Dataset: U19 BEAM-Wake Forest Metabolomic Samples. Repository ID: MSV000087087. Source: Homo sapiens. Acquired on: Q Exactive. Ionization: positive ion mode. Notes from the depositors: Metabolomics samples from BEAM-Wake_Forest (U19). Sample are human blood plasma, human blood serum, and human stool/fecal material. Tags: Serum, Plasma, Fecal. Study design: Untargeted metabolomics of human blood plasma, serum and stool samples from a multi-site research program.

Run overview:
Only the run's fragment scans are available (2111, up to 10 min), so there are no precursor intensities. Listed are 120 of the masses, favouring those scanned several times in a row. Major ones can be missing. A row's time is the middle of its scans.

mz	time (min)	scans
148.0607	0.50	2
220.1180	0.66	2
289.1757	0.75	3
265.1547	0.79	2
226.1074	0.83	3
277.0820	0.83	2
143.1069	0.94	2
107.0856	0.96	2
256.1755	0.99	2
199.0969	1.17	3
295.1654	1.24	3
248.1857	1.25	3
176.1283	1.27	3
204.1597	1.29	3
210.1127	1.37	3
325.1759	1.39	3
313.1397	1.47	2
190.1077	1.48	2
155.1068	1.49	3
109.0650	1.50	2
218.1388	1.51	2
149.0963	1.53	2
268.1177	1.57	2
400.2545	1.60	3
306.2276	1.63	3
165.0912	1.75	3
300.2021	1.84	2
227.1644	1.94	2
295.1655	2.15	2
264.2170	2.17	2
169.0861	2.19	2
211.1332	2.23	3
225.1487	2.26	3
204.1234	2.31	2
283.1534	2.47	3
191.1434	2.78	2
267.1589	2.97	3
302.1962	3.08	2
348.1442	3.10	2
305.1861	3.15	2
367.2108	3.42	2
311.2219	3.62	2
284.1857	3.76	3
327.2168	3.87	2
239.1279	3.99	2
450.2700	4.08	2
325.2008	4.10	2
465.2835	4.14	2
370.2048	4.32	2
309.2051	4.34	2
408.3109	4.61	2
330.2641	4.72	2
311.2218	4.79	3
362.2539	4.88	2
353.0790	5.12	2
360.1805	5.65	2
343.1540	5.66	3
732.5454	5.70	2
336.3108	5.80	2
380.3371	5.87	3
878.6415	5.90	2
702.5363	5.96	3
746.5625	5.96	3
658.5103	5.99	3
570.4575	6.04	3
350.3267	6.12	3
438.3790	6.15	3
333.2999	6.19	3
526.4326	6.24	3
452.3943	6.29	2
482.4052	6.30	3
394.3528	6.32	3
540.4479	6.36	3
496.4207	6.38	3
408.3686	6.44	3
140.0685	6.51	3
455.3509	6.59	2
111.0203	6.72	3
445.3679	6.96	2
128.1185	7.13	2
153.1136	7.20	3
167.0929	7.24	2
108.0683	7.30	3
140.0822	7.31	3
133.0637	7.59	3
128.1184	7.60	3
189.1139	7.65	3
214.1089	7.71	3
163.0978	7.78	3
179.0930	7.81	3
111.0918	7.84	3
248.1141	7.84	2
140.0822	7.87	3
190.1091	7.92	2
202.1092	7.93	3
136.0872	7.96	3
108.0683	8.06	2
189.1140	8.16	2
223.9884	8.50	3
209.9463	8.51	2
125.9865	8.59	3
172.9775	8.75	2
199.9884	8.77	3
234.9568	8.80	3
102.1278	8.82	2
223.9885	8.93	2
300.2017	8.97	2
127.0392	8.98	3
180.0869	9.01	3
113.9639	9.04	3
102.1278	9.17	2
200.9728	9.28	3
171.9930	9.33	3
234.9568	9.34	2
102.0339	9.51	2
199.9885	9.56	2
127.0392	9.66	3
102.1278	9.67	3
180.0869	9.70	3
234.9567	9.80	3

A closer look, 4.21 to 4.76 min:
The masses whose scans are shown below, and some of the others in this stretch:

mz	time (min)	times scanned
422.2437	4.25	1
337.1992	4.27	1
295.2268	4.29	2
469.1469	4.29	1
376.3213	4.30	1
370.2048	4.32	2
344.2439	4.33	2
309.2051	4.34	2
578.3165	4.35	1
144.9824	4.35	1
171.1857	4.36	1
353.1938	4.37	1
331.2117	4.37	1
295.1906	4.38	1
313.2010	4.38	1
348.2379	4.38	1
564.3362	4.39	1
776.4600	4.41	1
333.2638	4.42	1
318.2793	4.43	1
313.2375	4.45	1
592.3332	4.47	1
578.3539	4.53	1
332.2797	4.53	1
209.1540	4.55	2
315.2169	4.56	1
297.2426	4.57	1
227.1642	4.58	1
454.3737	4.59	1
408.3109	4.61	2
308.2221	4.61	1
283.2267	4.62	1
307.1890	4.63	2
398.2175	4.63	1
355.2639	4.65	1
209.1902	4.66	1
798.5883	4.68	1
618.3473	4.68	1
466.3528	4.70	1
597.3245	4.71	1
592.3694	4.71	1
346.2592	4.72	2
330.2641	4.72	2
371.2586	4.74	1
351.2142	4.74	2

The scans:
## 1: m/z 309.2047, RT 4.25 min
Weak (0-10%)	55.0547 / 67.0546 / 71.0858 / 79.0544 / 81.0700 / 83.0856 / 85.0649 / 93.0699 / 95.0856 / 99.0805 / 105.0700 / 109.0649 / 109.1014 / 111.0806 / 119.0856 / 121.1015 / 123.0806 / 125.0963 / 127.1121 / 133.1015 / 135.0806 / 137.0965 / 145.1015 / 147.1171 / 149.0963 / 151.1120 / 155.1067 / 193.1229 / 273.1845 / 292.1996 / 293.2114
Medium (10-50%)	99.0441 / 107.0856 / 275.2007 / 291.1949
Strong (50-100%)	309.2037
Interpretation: Mass differences fit H2O to 291.1949, 2 H2O to 273.1845. By mass alone: 155.1067 C9H15O2+, 151.1120 C10H15O+, 149.0963 C10H13O+, 147.1171 C11H15+, 145.1015 C11H13+, 137.0965 C9H13O+, 135.0806 C9H11O+, 133.1015 C10H13+, 127.1121 C8H15O+, 125.0963 C8H13O+, 123.0806 C8H11O+, 121.1015 C9H13+, 119.0856 C9H11+, 111.0806 C7H11O+, 109.1014 C8H13+, 109.0649 C7H9O+, 107.0856 C8H11+, 105.0700 C8H9+, 99.0805 C6H11O+, 99.0441 C5H7O2+, 95.0856 C7H11+, 93.0699 C7H9+, 85.0649 C5H9O+, 83.0856 C6H11+, 81.0700 C6H9+, 79.0544 C6H7+, 71.0858 C5H11+, 67.0546 C5H7+, 55.0547 C4H7+.

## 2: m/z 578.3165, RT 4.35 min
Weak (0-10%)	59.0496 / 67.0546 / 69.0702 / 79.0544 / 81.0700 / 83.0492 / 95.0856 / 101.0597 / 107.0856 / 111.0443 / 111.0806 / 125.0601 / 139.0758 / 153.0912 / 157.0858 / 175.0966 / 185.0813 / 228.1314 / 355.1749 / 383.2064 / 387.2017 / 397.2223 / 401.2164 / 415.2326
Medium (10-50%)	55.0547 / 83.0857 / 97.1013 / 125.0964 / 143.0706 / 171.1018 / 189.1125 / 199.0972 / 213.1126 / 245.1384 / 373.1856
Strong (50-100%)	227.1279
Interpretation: Tentative composition C27H48NO12+.
Peak assignments: m/z 55.0547 C4H7+; m/z 59.0496 C3H7O+; m/z 67.0546 C5H7+; m/z 69.0702 C5H9+; m/z 79.0544 C6H7+; m/z 81.0700 C6H9+; m/z 83.0492 C5H7O+; m/z 83.0857 C6H11+; m/z 95.0856 C7H11+; m/z 97.1013 C7H13+; m/z 101.0597 C5H9O2+; m/z 107.0856 C8H11+; m/z 111.0443 C6H7O2+; m/z 111.0806 C7H11O+; m/z 125.0601 C7H9O2+; m/z 125.0964 C8H13O+; m/z 139.0758 C8H11O2+; m/z 143.0706 C7H11O3+; m/z 153.0912 C9H13O2+; m/z 157.0858 C8H13O3+; m/z 171.1018 C9H15O3+; m/z 175.0966 C8H15O4+; m/z 185.0813 C9H13O4+; m/z 189.1125 C9H17O4+; m/z 199.0972 C10H15O4+; m/z 213.1126 C11H17O4+; m/z 227.1279 C12H19O4+; m/z 245.1384 C12H21O5+; m/z 355.1749 C18H27O7+; m/z 373.1856 C18H29O8+; m/z 383.2064 C20H31O7+; m/z 387.2017 C19H31O8+; m/z 397.2223 C21H33O7+; m/z 401.2164 C20H33O8+; m/z 415.2326 C21H35O8+

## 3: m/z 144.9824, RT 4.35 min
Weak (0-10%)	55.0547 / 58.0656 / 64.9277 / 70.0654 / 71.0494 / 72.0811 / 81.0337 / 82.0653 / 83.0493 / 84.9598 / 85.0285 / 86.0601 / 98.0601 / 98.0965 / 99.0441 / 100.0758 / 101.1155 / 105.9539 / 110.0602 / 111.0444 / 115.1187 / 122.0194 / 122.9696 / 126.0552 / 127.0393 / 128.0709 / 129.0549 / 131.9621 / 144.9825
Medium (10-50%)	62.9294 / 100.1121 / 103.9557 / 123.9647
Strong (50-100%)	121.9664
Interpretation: Likely inorganic or metal-containing ion. A better scan would help confirm this.

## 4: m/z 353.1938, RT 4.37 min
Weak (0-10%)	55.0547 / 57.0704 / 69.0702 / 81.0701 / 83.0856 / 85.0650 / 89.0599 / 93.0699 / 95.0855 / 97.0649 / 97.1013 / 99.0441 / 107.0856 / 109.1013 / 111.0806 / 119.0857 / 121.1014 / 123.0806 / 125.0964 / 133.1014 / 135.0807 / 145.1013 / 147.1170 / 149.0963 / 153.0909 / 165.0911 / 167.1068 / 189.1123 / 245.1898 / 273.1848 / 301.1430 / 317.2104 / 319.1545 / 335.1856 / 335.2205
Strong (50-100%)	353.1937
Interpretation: Ion formula C17H30NaO6+; adduct and structure open. This ion alone may not settle the call.
Peak assignments: m/z 55.0547 C4H7+; m/z 57.0704 C4H9+; m/z 69.0702 C5H9+; m/z 81.0701 C6H9+; m/z 83.0856 C6H11+; m/z 85.0650 C5H9O+; m/z 89.0599 C4H9O2+; m/z 93.0699 C7H9+; m/z 95.0855 C7H11+; m/z 97.0649 C6H9O+; m/z 97.1013 C7H13+; m/z 99.0441 C5H7O2+; m/z 107.0856 C8H11+; m/z 109.1013 C8H13+; m/z 111.0806 C7H11O+; m/z 119.0857 C9H11+; m/z 121.1014 C9H13+; m/z 123.0806 C8H11O+; m/z 125.0964 C8H13O+; m/z 133.1014 C10H13+; m/z 135.0807 C9H11O+; m/z 145.1013 C11H13+; m/z 147.1170 C11H15+; m/z 149.0963 C10H13O+; m/z 153.0909 C9H13O2+; m/z 165.0911 C10H13O2+; m/z 167.1068 C10H15O2+; m/z 189.1123 C9H17O4+; m/z 353.1937 C17H30NaO6+ precursor

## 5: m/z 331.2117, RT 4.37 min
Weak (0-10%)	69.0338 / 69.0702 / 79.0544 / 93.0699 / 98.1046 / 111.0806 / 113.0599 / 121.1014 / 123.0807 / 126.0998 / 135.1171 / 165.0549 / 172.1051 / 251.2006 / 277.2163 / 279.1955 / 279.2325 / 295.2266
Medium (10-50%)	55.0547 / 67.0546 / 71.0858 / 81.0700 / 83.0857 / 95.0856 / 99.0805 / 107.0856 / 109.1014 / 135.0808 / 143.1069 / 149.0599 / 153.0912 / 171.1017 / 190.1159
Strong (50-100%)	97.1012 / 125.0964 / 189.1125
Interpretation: C17H31O6+; most likely C17H30O6 as [M+H]+. No structure assigned.
Peak assignments: m/z 55.0547 C4H7+; m/z 67.0546 C5H7+; m/z 69.0338 C4H5O+; m/z 69.0702 C5H9+; m/z 71.0858 C5H11+; m/z 79.0544 C6H7+; m/z 81.0700 C6H9+; m/z 83.0857 C6H11+; m/z 93.0699 C7H9+; m/z 95.0856 C7H11+; m/z 97.1012 C7H13+; m/z 99.0805 C6H11O+; m/z 107.0856 C8H11+; m/z 109.1014 C8H13+; m/z 111.0806 C7H11O+; m/z 113.0599 C6H9O2+; m/z 121.1014 C9H13+; m/z 123.0807 C8H11O+; m/z 125.0964 C8H13O+; m/z 135.0808 C9H11O+; m/z 135.1171 C10H15+; m/z 143.1069 C8H15O2+; m/z 149.0599 C9H9O2+; m/z 153.0912 C9H13O2+; m/z 165.0549 C9H9O3+; m/z 171.1017 C9H15O3+; m/z 189.1125 C9H17O4+; m/z 251.2006 C16H27O2+ loss of CH4O4
Structure candidates for C17H30O6 [M+H]+, most likely first: 0.10 O=C(O)CCCCCCCOC(=O)CCCCCCCC(=O)O (in silico); 0.90 something else

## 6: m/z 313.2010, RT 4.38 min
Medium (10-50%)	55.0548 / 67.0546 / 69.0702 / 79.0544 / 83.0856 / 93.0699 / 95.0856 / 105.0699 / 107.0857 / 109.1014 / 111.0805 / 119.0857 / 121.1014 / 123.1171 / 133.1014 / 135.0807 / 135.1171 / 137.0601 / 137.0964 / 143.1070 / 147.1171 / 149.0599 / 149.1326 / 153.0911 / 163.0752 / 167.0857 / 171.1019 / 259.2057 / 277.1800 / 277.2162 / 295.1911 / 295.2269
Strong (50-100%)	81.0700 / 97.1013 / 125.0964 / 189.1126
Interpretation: Appears at about the same time as scan 5, and the two masses fit one molecule, C17H30O6, as [M+H]+ there and [M+H-H2O]+ here. The ion is then C17H29O5+.
Peak assignments: m/z 55.0548 C4H7+; m/z 67.0546 C5H7+; m/z 69.0702 C5H9+; m/z 79.0544 C6H7+; m/z 81.0700 C6H9+; m/z 83.0856 C6H11+; m/z 93.0699 C7H9+; m/z 95.0856 C7H11+; m/z 97.1013 C7H13+; m/z 105.0699 C8H9+; m/z 107.0857 C8H11+; m/z 109.1014 C8H13+; m/z 111.0805 C7H11O+; m/z 119.0857 C9H11+; m/z 121.1014 C9H13+; m/z 123.1171 C9H15+; m/z 125.0964 C8H13O+; m/z 133.1014 C10H13+; m/z 135.0807 C9H11O+; m/z 135.1171 C10H15+; m/z 137.0601 C8H9O2+; m/z 137.0964 C9H13O+; m/z 143.1070 C8H15O2+; m/z 147.1171 C11H15+; m/z 149.0599 C9H9O2+; m/z 149.1326 C11H17+; m/z 153.0911 C9H13O2+; m/z 163.0752 C10H11O2+; m/z 167.0857 C13H11+; m/z 171.1019 C9H15O3+; m/z 189.1126 C9H17O4+; m/z 277.1800 C17H25O3+ loss of 2 H2O; m/z 295.1911 C17H27O4+ loss of H2O

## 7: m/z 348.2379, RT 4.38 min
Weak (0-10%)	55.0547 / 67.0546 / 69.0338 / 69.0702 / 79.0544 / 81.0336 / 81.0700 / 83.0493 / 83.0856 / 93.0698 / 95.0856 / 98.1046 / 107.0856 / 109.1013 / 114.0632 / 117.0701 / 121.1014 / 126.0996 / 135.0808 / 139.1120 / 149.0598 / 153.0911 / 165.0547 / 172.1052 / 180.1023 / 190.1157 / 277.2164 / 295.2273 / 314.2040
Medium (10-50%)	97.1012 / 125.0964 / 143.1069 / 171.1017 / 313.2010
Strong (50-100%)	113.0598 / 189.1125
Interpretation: Elutes with scan 5, and the two masses fit one molecule, C17H30O6, as [M+H]+ there and [M+NH4]+ here. So this ion is probably C17H34NO6+.
Peak assignments: m/z 55.0547 C4H7+; m/z 69.0338 C4H5O+; m/z 83.0856 C6H11+; m/z 97.1012 C7H13+; m/z 107.0856 C8H11+; m/z 113.0598 C6H9O2+; m/z 125.0964 C8H13O+; m/z 135.0808 C9H11O+; m/z 143.1069 C8H15O2+; m/z 149.0598 C9H9O2+; m/z 153.0911 C9H13O2+; m/z 165.0547 C9H9O3+; m/z 171.1017 C9H15O3+; m/z 189.1125 C9H17O4+; m/z 313.2010 C17H29O5+ loss of H2O + NH3

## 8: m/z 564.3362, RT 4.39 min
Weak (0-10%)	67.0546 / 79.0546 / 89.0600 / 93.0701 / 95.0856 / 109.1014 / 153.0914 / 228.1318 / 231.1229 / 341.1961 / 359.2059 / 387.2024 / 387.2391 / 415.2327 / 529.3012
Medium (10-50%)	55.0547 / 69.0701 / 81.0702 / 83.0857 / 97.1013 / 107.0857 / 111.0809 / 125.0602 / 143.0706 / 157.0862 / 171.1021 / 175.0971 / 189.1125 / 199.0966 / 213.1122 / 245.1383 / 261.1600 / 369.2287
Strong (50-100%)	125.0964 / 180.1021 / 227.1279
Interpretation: Ion formula C27H50NO11+; adduct and structure open.
Peak assignments: m/z 55.0547 C4H7+; m/z 67.0546 C5H7+; m/z 69.0701 C5H9+; m/z 79.0546 C6H7+; m/z 81.0702 C6H9+; m/z 83.0857 C6H11+; m/z 89.0600 C4H9O2+; m/z 93.0701 C7H9+; m/z 95.0856 C7H11+; m/z 97.1013 C7H13+; m/z 107.0857 C8H11+; m/z 109.1014 C8H13+; m/z 111.0809 C7H11O+; m/z 125.0602 C7H9O2+; m/z 125.0964 C8H13O+; m/z 143.0706 C7H11O3+; m/z 153.0914 C9H13O2+; m/z 157.0862 C8H13O3+; m/z 171.1021 C9H15O3+; m/z 175.0971 C8H15O4+; m/z 180.1021 C10H14NO2+; m/z 189.1125 C9H17O4+; m/z 199.0966 C10H15O4+; m/z 213.1122 C11H17O4+; m/z 227.1279 C12H19O4+; m/z 231.1229 C11H19O5+; m/z 245.1383 C12H21O5+; m/z 341.1961 C18H29O6+; m/z 359.2059 C18H31O7+; m/z 369.2287 C20H33O6+; m/z 387.2024 C19H31O8+; m/z 387.2391 C20H35O7+; m/z 415.2327 C21H35O8+; m/z 529.3012 C27H45O10+ loss of H2O + NH3

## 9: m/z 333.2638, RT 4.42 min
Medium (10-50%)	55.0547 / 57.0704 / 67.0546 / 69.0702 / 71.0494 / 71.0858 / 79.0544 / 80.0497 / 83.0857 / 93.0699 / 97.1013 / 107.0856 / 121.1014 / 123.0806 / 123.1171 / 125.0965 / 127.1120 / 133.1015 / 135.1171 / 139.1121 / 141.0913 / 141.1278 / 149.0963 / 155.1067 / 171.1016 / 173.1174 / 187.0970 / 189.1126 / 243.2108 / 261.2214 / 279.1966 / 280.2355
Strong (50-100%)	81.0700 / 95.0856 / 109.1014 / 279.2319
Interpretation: C18H37O5+; most likely C18H36O5 as [M+H]+. No structure assigned.
Peak assignments: m/z 55.0547 C4H7+; m/z 57.0704 C4H9+; m/z 67.0546 C5H7+; m/z 69.0702 C5H9+; m/z 71.0494 C4H7O+; m/z 71.0858 C5H11+; m/z 79.0544 C6H7+; m/z 81.0700 C6H9+; m/z 83.0857 C6H11+; m/z 93.0699 C7H9+; m/z 95.0856 C7H11+; m/z 97.1013 C7H13+; m/z 107.0856 C8H11+; m/z 109.1014 C8H13+; m/z 121.1014 C9H13+; m/z 123.0806 C8H11O+; m/z 123.1171 C9H15+; m/z 125.0965 C8H13O+; m/z 127.1120 C8H15O+; m/z 133.1015 C10H13+; m/z 135.1171 C10H15+; m/z 139.1121 C9H15O+; m/z 141.0913 C8H13O2+; m/z 141.1278 C9H17O+; m/z 149.0963 C10H13O+; m/z 155.1067 C9H15O2+; m/z 171.1016 C9H15O3+; m/z 173.1174 C9H17O3+; m/z 189.1126 C9H17O4+; m/z 243.2108 C18H27+; m/z 261.2214 C18H29O+; m/z 279.2319 C18H31O2+ loss of 3 H2O
Structure candidates for C18H36O5 [M+H]+, most likely first: 0.05 CCCCCC(O)C(O)CC(O)CCCCCCCCC(=O)O (in silico); 0.04 9,10,13-trihydroxystearic acid, CCCCCC(O)CCC(O)C(O)CCCCCCCC(=O)O; 0.03 9,12,13-trihydroxyoctadecanoic acid, CCCCCC(O)C(O)CCC(O)CCCCCCCC(=O)O (in silico); 0.88 something else

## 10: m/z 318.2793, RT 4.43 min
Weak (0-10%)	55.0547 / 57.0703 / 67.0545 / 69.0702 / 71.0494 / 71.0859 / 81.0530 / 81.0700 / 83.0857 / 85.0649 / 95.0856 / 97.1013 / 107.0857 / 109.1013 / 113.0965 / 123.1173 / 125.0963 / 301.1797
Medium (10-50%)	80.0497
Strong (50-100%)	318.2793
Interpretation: Ion formula C21H36NO+; adduct and structure open.
Peak assignments: m/z 55.0547 C4H7+; m/z 69.0702 C5H9+; m/z 80.0497 C5H6N+; m/z 81.0700 C6H9+; m/z 83.0857 C6H11+; m/z 95.0856 C7H11+; m/z 107.0857 C8H11+; m/z 109.1013 C8H13+; m/z 125.0963 C8H13O+; m/z 318.2793 C21H36NO+ precursor

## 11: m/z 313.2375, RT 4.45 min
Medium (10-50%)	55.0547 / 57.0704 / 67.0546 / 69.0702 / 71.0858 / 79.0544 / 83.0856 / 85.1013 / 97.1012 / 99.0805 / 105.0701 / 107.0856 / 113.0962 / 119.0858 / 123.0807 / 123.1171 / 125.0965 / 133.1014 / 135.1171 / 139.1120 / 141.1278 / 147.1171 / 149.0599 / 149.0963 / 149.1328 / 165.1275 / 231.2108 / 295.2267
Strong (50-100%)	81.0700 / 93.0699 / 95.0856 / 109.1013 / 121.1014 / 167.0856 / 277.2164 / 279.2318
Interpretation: Level 3: related to the [M+H-H2O]+ ion of 8-hydroxy-8-(3-octyloxiran-2-yl)octanoic acid, CCCCCCCCC1OC1C(O)CCCCCCC(=O)O, with +O (+15.9949 Da). Ion formula C18H33O4+. The scaffold is a hypothesis.
Peak assignments: m/z 55.0547 C4H7+; m/z 57.0704 C4H9+; m/z 67.0546 C5H7+; m/z 69.0702 C5H9+; m/z 71.0858 C5H11+; m/z 79.0544 C6H7+; m/z 81.0700 C6H9+; m/z 83.0856 C6H11+; m/z 85.1013 C6H13+; m/z 93.0699 C7H9+; m/z 95.0856 C7H11+; m/z 97.1012 C7H13+; m/z 99.0805 C6H11O+; m/z 105.0701 C8H9+; m/z 107.0856 C8H11+; m/z 109.1013 C8H13+; m/z 113.0962 C7H13O+; m/z 119.0858 C9H11+; m/z 121.1014 C9H13+; m/z 123.0807 C8H11O+; m/z 123.1171 C9H15+; m/z 125.0965 C8H13O+; m/z 135.1171 C10H15+; m/z 139.1120 C9H15O+; m/z 141.1278 C9H17O+; m/z 147.1171 C11H15+; m/z 149.0963 C10H13O+; m/z 149.1328 C11H17+; m/z 165.1275 C11H17O+; m/z 277.2164 C18H29O2+ loss of 2 H2O; m/z 295.2267 C18H31O3+ loss of H2O

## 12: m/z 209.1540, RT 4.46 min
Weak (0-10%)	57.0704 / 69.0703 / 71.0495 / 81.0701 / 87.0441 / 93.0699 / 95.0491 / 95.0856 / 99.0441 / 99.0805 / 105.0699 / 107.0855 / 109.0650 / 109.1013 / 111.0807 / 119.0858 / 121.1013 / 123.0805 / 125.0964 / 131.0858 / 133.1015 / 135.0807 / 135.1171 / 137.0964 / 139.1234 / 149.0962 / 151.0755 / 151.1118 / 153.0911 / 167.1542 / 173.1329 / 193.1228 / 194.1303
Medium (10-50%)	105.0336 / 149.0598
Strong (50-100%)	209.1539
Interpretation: C13H21O2+; most likely C13H20O2 as [M+H]+. No structure assigned.
Peak assignments: m/z 57.0704 C4H9+; m/z 71.0495 C4H7O+; m/z 81.0701 C6H9+; m/z 87.0441 C4H7O2+; m/z 93.0699 C7H9+; m/z 95.0491 C6H7O+; m/z 95.0856 C7H11+; m/z 99.0441 C5H7O2+; m/z 99.0805 C6H11O+; m/z 105.0336 C7H5O+; m/z 105.0699 C8H9+; m/z 107.0855 C8H11+; m/z 109.0650 C7H9O+; m/z 109.1013 C8H13+; m/z 111.0807 C7H11O+ loss of C6H10O; m/z 119.0858 C9H11+ loss of C4H10O2; m/z 121.1013 C9H13+ loss of C4H8O2; m/z 123.0805 C8H11O+ loss of C5H10O; m/z 125.0964 C8H13O+ loss of C5H8O; m/z 131.0858 C10H11+; m/z 133.1015 C10H13+ loss of C3H8O2; m/z 135.0807 C9H11O+ loss of C4H10O; m/z 135.1171 C10H15+ loss of C3H6O2; m/z 137.0964 C9H13O+ loss of C4H8O; m/z 149.0962 C10H13O+ loss of C3H8O; m/z 151.1118 C10H15O+ loss of C3H6O; m/z 153.0911 C9H13O2+ loss of C4H8; m/z 173.1329 C13H17+ loss of 2 H2O; m/z 193.1228 C12H17O2+ loss of CH4; m/z 209.1539 C13H21O2+ precursor
Structure candidates for C13H20O2 [M+H]+, most likely first: 0.12 CC(=O)C=CC12OC1(C)CCCC2(C)C; 0.06 CC1=CC(=O)CC(C)(C)C1C=CC(C)O; 0.82 something else

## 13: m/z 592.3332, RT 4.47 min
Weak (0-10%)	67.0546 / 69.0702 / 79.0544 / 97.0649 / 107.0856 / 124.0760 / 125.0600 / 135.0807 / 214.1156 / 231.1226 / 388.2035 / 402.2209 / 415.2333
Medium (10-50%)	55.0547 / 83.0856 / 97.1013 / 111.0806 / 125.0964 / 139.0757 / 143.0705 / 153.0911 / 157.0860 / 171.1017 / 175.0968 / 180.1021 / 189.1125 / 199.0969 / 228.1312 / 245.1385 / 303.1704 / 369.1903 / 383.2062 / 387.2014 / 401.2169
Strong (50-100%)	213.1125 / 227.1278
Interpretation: Ion formula C28H50NO12+; adduct and structure open.
Peak assignments: m/z 55.0547 C4H7+; m/z 67.0546 C5H7+; m/z 69.0702 C5H9+; m/z 83.0856 C6H11+; m/z 97.0649 C6H9O+; m/z 97.1013 C7H13+; m/z 107.0856 C8H11+; m/z 111.0806 C7H11O+; m/z 125.0600 C7H9O2+; m/z 125.0964 C8H13O+; m/z 135.0807 C9H11O+; m/z 139.0757 C8H11O2+; m/z 143.0705 C7H11O3+; m/z 153.0911 C9H13O2+; m/z 157.0860 C8H13O3+; m/z 171.1017 C9H15O3+; m/z 175.0968 C8H15O4+; m/z 180.1021 C10H14NO2+; m/z 189.1125 C9H17O4+; m/z 199.0969 C10H15O4+; m/z 213.1125 C11H17O4+; m/z 227.1278 C12H19O4+; m/z 231.1226 C11H19O5+; m/z 245.1385 C12H21O5+; m/z 369.1903 C19H29O7+; m/z 383.2062 C20H31O7+; m/z 387.2014 C19H31O8+; m/z 401.2169 C20H33O8+; m/z 415.2333 C21H35O8+

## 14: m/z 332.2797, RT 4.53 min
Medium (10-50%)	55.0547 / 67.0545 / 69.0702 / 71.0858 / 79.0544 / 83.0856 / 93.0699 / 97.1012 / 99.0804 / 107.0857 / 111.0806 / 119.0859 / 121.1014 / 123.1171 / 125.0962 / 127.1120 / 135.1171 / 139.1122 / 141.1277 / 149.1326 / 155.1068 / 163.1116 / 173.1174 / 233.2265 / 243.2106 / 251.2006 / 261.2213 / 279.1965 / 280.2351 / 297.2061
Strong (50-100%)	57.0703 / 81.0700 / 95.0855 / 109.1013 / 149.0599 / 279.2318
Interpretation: C18H38NO4+; most likely C18H34O4 as [M+NH4]+. No structure assigned.
Peak assignments: m/z 55.0547 C4H7+; m/z 57.0703 C4H9+; m/z 67.0545 C5H7+; m/z 69.0702 C5H9+; m/z 71.0858 C5H11+; m/z 79.0544 C6H7+; m/z 81.0700 C6H9+; m/z 83.0856 C6H11+; m/z 93.0699 C7H9+; m/z 95.0855 C7H11+; m/z 97.1012 C7H13+; m/z 99.0804 C6H11O+; m/z 107.0857 C8H11+; m/z 109.1013 C8H13+; m/z 111.0806 C7H11O+; m/z 119.0859 C9H11+; m/z 121.1014 C9H13+; m/z 123.1171 C9H15+; m/z 125.0962 C8H13O+; m/z 127.1120 C8H15O+; m/z 135.1171 C10H15+; m/z 139.1122 C9H15O+; m/z 141.1277 C9H17O+; m/z 149.1326 C11H17+; m/z 155.1068 C9H15O2+; m/z 163.1116 C11H15O+; m/z 173.1174 C9H17O3+; m/z 233.2265 C17H29+; m/z 243.2106 C18H27+; m/z 251.2006 C16H27O2+; m/z 261.2213 C18H29O+; m/z 279.2318 C18H31O2+ loss of 2 H2O + NH3

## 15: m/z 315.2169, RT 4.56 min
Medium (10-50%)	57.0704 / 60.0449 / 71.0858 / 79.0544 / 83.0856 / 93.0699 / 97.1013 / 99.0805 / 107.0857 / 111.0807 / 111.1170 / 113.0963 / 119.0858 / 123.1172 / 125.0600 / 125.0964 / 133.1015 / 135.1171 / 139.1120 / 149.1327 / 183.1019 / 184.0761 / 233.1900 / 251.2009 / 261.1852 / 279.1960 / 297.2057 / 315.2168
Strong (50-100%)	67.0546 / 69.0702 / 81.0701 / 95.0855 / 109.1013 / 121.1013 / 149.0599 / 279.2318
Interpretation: C17H31O5+; most likely C17H30O5 as [M+H]+. No structure assigned.
Peak assignments: m/z 57.0704 C4H9+; m/z 67.0546 C5H7+; m/z 69.0702 C5H9+; m/z 71.0858 C5H11+; m/z 79.0544 C6H7+; m/z 81.0701 C6H9+; m/z 83.0856 C6H11+; m/z 93.0699 C7H9+; m/z 95.0855 C7H11+; m/z 97.1013 C7H13+; m/z 99.0805 C6H11O+; m/z 107.0857 C8H11+; m/z 109.1013 C8H13+; m/z 111.0807 C7H11O+; m/z 111.1170 C8H15+; m/z 113.0963 C7H13O+; m/z 119.0858 C9H11+; m/z 121.1013 C9H13+; m/z 123.1172 C9H15+; m/z 125.0600 C7H9O2+; m/z 125.0964 C8H13O+; m/z 133.1015 C10H13+; m/z 135.1171 C10H15+; m/z 139.1120 C9H15O+; m/z 149.0599 C9H9O2+; m/z 149.1327 C11H17+; m/z 183.1019 C10H15O3+; m/z 233.1900 C16H25O+; m/z 251.2009 C16H27O2+ loss of CH2O2 + H2O; m/z 261.1852 C17H25O2+ loss of 3 H2O; m/z 279.1960 C17H27O3+ loss of 2 H2O; m/z 297.2057 C17H29O4+ loss of H2O; m/z 315.2168 C17H31O5+ precursor

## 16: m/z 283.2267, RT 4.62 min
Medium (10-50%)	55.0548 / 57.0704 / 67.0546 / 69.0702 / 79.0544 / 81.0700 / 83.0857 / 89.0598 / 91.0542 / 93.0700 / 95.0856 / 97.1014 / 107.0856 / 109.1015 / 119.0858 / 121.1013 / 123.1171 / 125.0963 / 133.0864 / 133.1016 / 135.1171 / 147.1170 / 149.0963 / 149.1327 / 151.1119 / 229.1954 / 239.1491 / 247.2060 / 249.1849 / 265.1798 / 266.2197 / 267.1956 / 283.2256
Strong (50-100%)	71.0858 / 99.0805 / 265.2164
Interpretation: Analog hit: FA 18:2;O | [M+H]+ | delta -14.0157 | -CH2. Likely C17H30O3, observed as [M+H]+. Probably one CH2 fewer (demethylated form or lower homolog); the site is not known. The formula is firmer than the structure.
Peak assignments: m/z 55.0548 C4H7+; m/z 57.0704 C4H9+; m/z 67.0546 C5H7+; m/z 69.0702 C5H9+; m/z 71.0858 C5H11+; m/z 79.0544 C6H7+; m/z 81.0700 C6H9+; m/z 83.0857 C6H11+; m/z 91.0542 C7H7+; m/z 93.0700 C7H9+; m/z 95.0856 C7H11+; m/z 97.1014 C7H13+; m/z 99.0805 C6H11O+; m/z 107.0856 C8H11+; m/z 109.1015 C8H13+; m/z 119.0858 C9H11+; m/z 121.1013 C9H13+; m/z 123.1171 C9H15+; m/z 125.0963 C8H13O+; m/z 133.1016 C10H13+; m/z 135.1171 C10H15+; m/z 147.1170 C11H15+; m/z 149.0963 C10H13O+; m/z 149.1327 C11H17+; m/z 151.1119 C10H15O+; m/z 229.1954 C17H25+ loss of 3 H2O; m/z 247.2060 C17H27O+ loss of 2 H2O; m/z 265.2164 C17H29O2+ loss of H2O; m/z 283.2256 C17H31O3+ precursor

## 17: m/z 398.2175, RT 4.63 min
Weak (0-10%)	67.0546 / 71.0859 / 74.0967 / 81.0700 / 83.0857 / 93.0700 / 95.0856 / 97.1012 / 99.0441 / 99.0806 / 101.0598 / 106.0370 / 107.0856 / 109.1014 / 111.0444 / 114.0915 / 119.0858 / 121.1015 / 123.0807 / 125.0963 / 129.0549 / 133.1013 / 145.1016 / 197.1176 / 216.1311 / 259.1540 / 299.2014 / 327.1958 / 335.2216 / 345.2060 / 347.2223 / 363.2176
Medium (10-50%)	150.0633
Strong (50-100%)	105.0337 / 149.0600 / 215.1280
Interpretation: C20H32NO7+; most likely C20H28O7 as [M+NH4]+. No structure assigned. Likely class: Benzene and substituted derivatives.
Peak assignments: m/z 105.0337 C7H5O+; m/z 107.0856 C8H11+; m/z 109.1014 C8H13+; m/z 125.0963 C8H13O+; m/z 149.0600 C9H9O2+; m/z 215.1280 C11H19O4+; m/z 259.1540 C13H23O5+
Structure candidates for C20H28O7 [M+NH4]+, most likely first: 0.20 O=C(O)CCCCCCCC(=O)OCCOCCOC(=O)c1ccccc1 (in silico); 0.80 something else

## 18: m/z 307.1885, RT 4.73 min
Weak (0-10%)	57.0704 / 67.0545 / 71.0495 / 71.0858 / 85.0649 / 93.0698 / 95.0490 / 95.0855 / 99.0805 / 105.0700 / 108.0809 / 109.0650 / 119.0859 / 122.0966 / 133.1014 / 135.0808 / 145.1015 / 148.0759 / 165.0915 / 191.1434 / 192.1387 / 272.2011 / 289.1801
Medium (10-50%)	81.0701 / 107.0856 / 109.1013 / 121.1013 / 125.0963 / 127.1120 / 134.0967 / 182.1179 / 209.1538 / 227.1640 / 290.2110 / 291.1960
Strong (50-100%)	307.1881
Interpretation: By mass alone: 134.0967 C9H12N+, 127.1120 C8H15O+, 125.0963 C8H13O+, 122.0966 C8H12N+, 121.1013 C9H13+, 109.1013 C8H13+, 109.0650 C7H9O+, 108.0809 C7H10N+, 107.0856 C8H11+, 105.0700 C8H9+, 99.0805 C6H11O+, 95.0855 C7H11+, 95.0490 C6H7O+, 93.0698 C7H9+, 85.0649 C5H9O+, 81.0701 C6H9+, 71.0858 C5H11+, 71.0495 C4H7O+, 67.0545 C5H7+, 57.0704 C4H9+.

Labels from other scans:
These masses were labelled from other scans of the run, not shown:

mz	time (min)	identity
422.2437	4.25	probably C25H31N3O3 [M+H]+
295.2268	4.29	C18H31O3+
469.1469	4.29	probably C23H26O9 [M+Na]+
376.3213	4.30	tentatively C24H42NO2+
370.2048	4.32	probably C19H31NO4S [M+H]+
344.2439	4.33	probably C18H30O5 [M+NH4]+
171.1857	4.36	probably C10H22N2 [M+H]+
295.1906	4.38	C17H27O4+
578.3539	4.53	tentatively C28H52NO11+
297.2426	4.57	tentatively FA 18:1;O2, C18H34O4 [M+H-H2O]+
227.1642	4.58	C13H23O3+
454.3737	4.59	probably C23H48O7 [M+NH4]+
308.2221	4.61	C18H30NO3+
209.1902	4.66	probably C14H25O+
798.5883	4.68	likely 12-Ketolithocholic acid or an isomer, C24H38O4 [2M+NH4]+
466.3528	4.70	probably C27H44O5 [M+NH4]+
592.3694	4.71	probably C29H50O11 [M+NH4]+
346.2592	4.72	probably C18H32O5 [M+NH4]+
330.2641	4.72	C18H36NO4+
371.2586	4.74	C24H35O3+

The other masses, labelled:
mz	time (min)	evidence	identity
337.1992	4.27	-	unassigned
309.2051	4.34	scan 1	unassigned
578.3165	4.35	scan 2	tentatively C27H48NO12+
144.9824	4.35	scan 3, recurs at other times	probably an inorganic or metal-containing ion (perhaps background, or a peak's tail)
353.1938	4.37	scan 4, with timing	probably [M+Na]+ of the molecule that gives 331.2117 (C17H30O6)
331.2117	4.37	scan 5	probably C17H30O6 [M+H]+
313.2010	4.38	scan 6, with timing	probably [M+H-H2O]+ of the molecule that gives 331.2117 (C17H30O6)
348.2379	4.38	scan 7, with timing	probably [M+NH4]+ of the molecule that gives 331.2117 (C17H30O6)
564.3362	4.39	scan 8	C27H50NO11+
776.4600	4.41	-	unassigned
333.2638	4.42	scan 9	probably C18H36O5 [M+H]+
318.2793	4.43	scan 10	C21H36NO+
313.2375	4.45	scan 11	C18H33O4+
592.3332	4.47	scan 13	C28H50NO12+
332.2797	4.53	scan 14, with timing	probably [M+NH4]+ of the molecule that gives 297.2426 (tentatively FA 18:1;O2)
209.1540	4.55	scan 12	probably C13H20O2 [M+H]+
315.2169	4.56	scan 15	probably C17H30O5 [M+H]+
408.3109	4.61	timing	probably [M+NH4]+ of the molecule that gives 798.5883 (likely 12-Ketolithocholic acid or an isomer)
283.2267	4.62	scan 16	probably C17H30O3 [M+H]+
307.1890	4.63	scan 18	unassigned
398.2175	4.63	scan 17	probably C20H28O7 [M+NH4]+
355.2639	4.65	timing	probably [M+H-2H2O]+ of the molecule that gives 798.5883 (likely 12-Ketolithocholic acid or an isomer)
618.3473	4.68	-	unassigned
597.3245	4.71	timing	probably [M+Na]+ of the molecule that gives 592.3694 (C29H50O11)
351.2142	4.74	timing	probably [M+Na]+ of the molecule that gives 346.2592 (C18H32O5)

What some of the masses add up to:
- At 4.37 min, 4 masses probably come from one molecule, C17H30O6: 331.2117 [M+H]+, 353.1938 [M+Na]+, 348.2379 [M+NH4]+ and 313.2010 [M+H-H2O]+.
- At 4.57 min, 2 masses probably come from one molecule, tentatively FA 18:1;O2 (C18H34O4): 297.2426 [M+H-H2O]+ and 332.2797 [M+NH4]+.
- At 4.68 min, 3 masses probably come from one molecule, likely 12-Ketolithocholic acid or an isomer (C24H38O4): 798.5883 [2M+NH4]+, 408.3109 [M+NH4]+ and 355.2639 [M+H-2H2O]+.
- At 4.71 min, 2 masses probably come from one molecule, C29H50O11: 592.3694 [M+NH4]+ and 597.3245 [M+Na]+.
- At 4.72 min, 2 masses probably come from one molecule, C18H32O5: 346.2592 [M+NH4]+ and 351.2142 [M+Na]+.